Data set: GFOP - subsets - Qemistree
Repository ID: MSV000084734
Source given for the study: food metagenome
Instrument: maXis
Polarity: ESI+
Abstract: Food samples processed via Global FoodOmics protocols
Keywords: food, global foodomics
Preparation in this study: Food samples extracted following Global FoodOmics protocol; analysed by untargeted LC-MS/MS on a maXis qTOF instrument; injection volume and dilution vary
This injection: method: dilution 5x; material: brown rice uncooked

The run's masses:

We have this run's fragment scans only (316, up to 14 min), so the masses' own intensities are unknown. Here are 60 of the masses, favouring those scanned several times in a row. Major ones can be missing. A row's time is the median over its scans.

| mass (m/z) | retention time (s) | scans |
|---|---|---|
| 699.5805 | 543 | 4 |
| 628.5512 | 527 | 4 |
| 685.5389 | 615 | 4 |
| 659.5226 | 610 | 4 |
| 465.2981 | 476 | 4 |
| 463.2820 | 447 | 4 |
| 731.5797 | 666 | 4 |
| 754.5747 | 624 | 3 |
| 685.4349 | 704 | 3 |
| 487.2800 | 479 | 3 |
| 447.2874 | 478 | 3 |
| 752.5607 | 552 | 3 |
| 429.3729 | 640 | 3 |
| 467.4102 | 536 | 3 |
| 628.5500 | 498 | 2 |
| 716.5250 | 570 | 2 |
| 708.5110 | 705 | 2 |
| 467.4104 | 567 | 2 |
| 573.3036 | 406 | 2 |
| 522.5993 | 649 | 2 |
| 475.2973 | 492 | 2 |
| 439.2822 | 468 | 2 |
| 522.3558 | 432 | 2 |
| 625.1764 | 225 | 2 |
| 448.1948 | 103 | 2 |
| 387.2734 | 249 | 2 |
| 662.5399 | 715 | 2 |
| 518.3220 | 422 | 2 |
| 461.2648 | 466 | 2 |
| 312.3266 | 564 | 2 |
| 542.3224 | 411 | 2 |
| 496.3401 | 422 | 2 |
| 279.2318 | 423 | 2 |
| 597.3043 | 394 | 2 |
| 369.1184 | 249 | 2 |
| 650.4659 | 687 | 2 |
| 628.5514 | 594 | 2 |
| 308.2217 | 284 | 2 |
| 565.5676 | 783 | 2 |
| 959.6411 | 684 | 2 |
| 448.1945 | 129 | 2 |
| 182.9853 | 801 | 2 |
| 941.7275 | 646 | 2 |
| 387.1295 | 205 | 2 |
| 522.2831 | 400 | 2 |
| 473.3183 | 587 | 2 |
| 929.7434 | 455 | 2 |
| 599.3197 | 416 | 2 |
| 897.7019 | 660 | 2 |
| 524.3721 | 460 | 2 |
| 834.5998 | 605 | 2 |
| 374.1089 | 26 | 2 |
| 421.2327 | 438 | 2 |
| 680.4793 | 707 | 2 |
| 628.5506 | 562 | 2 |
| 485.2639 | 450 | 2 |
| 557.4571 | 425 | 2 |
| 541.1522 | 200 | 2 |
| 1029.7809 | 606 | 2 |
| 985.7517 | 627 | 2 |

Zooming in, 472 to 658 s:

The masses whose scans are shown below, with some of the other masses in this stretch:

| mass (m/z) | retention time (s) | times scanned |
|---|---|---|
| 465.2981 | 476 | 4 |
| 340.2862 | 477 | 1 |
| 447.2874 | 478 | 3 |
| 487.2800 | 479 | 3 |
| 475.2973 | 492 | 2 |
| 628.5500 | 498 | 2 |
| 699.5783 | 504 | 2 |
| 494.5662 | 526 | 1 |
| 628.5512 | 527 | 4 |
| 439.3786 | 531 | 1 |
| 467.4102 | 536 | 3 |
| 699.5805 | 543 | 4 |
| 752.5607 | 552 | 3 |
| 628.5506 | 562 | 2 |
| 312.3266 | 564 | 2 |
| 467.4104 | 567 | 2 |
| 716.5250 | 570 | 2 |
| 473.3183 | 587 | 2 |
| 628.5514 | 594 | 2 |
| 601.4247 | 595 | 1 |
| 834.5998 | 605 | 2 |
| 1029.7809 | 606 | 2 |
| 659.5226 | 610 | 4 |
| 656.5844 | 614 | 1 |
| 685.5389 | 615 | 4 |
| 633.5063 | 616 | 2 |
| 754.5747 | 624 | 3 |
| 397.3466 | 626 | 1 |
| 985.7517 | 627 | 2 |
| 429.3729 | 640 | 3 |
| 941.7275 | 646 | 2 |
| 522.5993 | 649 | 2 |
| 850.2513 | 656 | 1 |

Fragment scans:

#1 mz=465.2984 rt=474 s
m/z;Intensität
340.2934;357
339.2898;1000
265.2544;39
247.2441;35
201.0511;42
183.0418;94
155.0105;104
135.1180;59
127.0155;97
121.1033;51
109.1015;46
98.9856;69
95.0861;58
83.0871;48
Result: Likely formula C23H45O7P ([M+H]+, ion C23H46O7P+). (p = 0.89). Likely class: Glycerophospholipids. This ion alone may not settle the call.
Assigned peaks:
95.0861 C7H11+
109.1015 C8H13+
127.0155 C2H8O4P+
135.1180 C10H15+
155.0105 C3H8O5P+
183.0418 C5H12O5P+
339.2898 C21H39O3+

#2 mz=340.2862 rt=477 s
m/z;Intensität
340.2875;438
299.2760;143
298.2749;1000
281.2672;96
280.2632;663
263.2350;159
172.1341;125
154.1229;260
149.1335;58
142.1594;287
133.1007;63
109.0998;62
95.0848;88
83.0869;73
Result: Likely formula C20H37NO3 ([M+H]+, ion C20H38NO3+). (p = 0.76). Likely class: Fatty Acyls.
Assigned peaks:
95.0848 C7H11+
133.1007 C10H13+
142.1594 C9H20N+
149.1335 C11H17+
154.1229 C9H16NO+
172.1341 C9H18NO2+
280.2632 C18H34NO+
298.2749 C18H36NO2+
340.2875 C20H38NO3+ precursor

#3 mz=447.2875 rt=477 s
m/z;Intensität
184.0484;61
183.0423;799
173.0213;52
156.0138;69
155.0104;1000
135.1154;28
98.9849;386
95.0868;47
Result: Comes out with scan 1, and the two masses fit one molecule, C23H45O7P, as [M+H]+ there and [M+H-H2O]+ here. Tentatively the lipid LPA 20:1 (C23H45O7P, [M+H-H2O]+). This ion alone may not settle the call. (p = 0.55).
Assigned peaks:
98.9849 H4O4P+
155.0104 C3H8O5P+
173.0213 C3H10O6P+
183.0423 C5H12O5P+

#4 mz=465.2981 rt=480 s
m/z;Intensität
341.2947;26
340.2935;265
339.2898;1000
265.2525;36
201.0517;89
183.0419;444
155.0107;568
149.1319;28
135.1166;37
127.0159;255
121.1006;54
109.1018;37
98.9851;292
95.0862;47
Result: Comes out with scan 3, and the two masses fit one molecule, C23H45O7P, as [M+H-H2O]+ there and [M+H]+ here. Without that clue: Tentatively CCCCCCCCC=CCCCCCCCC(=O)OCC(O)COP(=O)(O)OCC or a related isomer (C23H45O7P, [M+H]+). (p = 0.50). Likely class: Glycerophospholipids.
Assigned peaks:
95.0862 C7H11+
98.9851 H4O4P+
121.1006 C9H13+
127.0159 C2H8O4P+
155.0107 C3H8O5P+
183.0419 C5H12O5P+
339.2898 C21H39O3+

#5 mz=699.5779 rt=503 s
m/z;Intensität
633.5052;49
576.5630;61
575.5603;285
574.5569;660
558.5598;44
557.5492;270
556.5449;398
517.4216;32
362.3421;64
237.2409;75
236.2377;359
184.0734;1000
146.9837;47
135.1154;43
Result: Tentatively the lipid PE-Cer 38:1;O2 (C40H81N2O6P, [M+H-H2O]+). (p = 0.50).
Assigned peaks:
146.9837 C4H4O4P+
184.0734 C5H15NO4P+
236.2377 C16H30N+
362.3421 C24H44NO+
556.5449 C38H70NO+
574.5569 C38H72NO2+

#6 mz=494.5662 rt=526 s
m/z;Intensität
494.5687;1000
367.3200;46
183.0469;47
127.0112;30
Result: Ion formula probably C34H72N+.

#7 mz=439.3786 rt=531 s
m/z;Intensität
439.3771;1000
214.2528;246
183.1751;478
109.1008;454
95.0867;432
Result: Ion formula probably C27H51O4+. (p = 0.88). Likely class: Glycerolipids.
Assigned peaks:
109.1008 C8H13+
183.1751 C12H23O+
439.3771 C27H51O4+ precursor

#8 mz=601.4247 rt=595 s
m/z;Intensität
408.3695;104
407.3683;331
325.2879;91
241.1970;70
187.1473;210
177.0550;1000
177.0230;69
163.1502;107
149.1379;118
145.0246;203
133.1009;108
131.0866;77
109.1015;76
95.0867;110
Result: Fragments with one fitting formula: 133.1009 C10H13+, 109.1015 C8H13+. No formula scored well. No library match.

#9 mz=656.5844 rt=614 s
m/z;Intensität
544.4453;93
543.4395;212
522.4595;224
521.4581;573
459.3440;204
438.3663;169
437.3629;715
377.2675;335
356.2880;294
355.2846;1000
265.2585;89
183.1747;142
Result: Likely formula C39H74O6 ([M+NH4]+, ion C39H78NO6+). Much of the strong signal is not assigned to this ion.

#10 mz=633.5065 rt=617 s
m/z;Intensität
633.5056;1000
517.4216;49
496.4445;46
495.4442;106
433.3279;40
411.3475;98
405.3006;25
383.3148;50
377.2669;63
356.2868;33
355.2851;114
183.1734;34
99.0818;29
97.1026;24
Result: Likely formula C37H70O6 ([M+Na]+, ion C37H70NaO6+).

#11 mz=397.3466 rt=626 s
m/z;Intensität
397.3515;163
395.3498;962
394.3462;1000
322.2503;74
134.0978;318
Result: Ion formula probably C28H45O+. This ion alone may not settle the call. Much of the strong signal is not assigned to this ion.

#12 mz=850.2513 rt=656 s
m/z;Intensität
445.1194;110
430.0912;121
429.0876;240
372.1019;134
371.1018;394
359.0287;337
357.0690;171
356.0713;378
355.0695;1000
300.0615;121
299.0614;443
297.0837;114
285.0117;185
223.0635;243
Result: Reads as siloxane background ion. (p = 0.95)

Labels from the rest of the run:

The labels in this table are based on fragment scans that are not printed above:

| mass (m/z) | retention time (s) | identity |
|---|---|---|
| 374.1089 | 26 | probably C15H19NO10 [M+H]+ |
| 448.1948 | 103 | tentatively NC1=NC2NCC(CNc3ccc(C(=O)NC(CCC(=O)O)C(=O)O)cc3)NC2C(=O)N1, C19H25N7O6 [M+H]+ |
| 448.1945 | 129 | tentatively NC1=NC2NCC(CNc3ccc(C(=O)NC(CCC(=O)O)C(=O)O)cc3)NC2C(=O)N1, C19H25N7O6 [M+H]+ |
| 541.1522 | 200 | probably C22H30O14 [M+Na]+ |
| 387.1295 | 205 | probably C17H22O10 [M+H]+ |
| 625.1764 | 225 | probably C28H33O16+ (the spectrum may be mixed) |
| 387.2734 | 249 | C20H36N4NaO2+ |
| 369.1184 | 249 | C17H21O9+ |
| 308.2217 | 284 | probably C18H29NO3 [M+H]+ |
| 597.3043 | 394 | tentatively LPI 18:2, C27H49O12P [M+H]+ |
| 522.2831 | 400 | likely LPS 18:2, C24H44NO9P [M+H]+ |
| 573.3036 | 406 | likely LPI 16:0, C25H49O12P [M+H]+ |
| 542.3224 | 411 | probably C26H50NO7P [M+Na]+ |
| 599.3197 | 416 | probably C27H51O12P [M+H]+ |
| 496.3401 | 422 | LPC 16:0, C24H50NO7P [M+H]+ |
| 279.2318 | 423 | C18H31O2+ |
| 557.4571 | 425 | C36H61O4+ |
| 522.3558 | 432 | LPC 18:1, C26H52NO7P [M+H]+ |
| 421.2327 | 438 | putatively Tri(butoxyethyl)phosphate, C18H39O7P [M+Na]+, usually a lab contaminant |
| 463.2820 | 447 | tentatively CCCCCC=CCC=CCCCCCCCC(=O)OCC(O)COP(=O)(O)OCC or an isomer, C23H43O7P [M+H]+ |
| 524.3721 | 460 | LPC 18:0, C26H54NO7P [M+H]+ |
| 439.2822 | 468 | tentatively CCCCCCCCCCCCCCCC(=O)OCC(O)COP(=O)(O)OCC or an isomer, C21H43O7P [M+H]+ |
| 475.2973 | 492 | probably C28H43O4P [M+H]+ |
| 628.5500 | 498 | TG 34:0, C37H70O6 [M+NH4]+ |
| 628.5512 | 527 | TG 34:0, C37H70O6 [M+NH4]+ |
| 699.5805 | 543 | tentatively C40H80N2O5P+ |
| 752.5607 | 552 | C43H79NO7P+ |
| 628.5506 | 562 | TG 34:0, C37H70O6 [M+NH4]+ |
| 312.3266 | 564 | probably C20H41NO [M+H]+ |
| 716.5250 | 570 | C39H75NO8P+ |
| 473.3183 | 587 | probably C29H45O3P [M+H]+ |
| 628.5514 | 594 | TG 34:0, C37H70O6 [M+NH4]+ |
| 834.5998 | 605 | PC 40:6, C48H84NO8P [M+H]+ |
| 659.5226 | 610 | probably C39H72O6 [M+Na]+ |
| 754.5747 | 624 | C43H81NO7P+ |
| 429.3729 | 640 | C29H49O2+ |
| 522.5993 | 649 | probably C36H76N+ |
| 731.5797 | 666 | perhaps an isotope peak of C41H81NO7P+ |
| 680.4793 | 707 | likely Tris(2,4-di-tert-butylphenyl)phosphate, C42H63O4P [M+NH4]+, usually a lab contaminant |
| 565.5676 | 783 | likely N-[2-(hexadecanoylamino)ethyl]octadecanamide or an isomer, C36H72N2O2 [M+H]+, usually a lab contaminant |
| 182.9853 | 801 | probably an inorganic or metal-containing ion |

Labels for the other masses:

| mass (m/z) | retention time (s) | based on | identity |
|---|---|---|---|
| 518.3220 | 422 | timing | probably [M+Na]+ of the molecule that gives 496.3401 (LPC 16:0) |
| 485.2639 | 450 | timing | probably [M+Na]+ of the molecule that gives 463.2820 (tentatively CCCCCC=CCC=CCCCCCCCC(=O)OCC(O)COP(=O)(O)OCC or an isomer) |
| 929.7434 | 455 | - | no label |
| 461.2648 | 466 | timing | probably [M+Na]+ of the molecule that gives 439.2822 (tentatively CCCCCCCCCCCCCCCC(=O)OCC(O)COP(=O)(O)OCC or an isomer) |
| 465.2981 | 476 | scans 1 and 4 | tentatively CCCCCCCCC=CCCCCCCCC(=O)OCC(O)COP(=O)(O)OCC or an isomer, C23H45O7P [M+H]+ |
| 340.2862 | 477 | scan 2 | probably C20H37NO3 [M+H]+ |
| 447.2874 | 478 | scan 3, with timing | probably [M+H-H2O]+ of the molecule that gives 465.2981 (tentatively CCCCCCCCC=CCCCCCCCC(=O)OCC(O)COP(=O)(O)OCC or an isomer) |
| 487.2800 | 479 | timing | probably [M+Na]+ of the molecule that gives 465.2981 (tentatively CCCCCCCCC=CCCCCCCCC(=O)OCC(O)COP(=O)(O)OCC or an isomer) |
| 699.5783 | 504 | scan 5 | tentatively PE-Cer 38:1;O2, C40H81N2O6P [M+H-H2O]+ |
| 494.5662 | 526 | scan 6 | tentatively C34H72N+ |
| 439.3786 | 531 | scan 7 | tentatively C27H51O4+ |
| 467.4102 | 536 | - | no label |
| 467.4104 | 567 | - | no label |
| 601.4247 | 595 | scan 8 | no label |
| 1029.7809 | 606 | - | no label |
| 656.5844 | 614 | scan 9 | probably C39H74O6 [M+NH4]+ (the spectrum may be mixed) |
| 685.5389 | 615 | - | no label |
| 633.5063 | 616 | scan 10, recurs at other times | probably C37H70O6 [M+Na]+ (perhaps background, or a peak's tail) |
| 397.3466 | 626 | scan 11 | tentatively C28H45O+ (the spectrum may be mixed) |
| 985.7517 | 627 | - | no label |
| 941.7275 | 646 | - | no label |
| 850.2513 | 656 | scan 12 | probably a siloxane background ion |
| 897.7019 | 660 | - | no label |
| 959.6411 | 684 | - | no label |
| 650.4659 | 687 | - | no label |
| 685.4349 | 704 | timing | probably [M+Na]+ of the molecule that gives 680.4793 (likely Tris(2,4-di-tert-butylphenyl)phosphate), usually a lab contaminant |
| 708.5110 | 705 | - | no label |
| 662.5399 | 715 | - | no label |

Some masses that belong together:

- At 422 s, 2 masses probably come from one molecule, LPC 16:0 (C24H50NO7P): 496.3401 [M+H]+ and 518.3220 [M+Na]+.
- At 447 s, 2 masses probably come from one molecule, tentatively CCCCCC=CCC=CCCCCCCCC(=O)OCC(O)COP(=O)(O)OCC or an isomer (C23H43O7P): 463.2820 [M+H]+ and 485.2639 [M+Na]+.
- At 468 s, 2 masses probably come from one molecule, tentatively CCCCCCCCCCCCCCCC(=O)OCC(O)COP(=O)(O)OCC or an isomer (C21H43O7P): 439.2822 [M+H]+ and 461.2648 [M+Na]+.
- At 476 s, 3 masses probably come from one molecule, tentatively CCCCCCCCC=CCCCCCCCC(=O)OCC(O)COP(=O)(O)OCC or an isomer (C23H45O7P): 465.2981 [M+H]+, 487.2800 [M+Na]+ and 447.2874 [M+H-H2O]+.
- At 707 s, 2 masses probably come from one molecule, likely Tris(2,4-di-tert-butylphenyl)phosphate (C42H63O4P), usually a lab contaminant: 680.4793 [M+NH4]+ and 685.4349 [M+Na]+.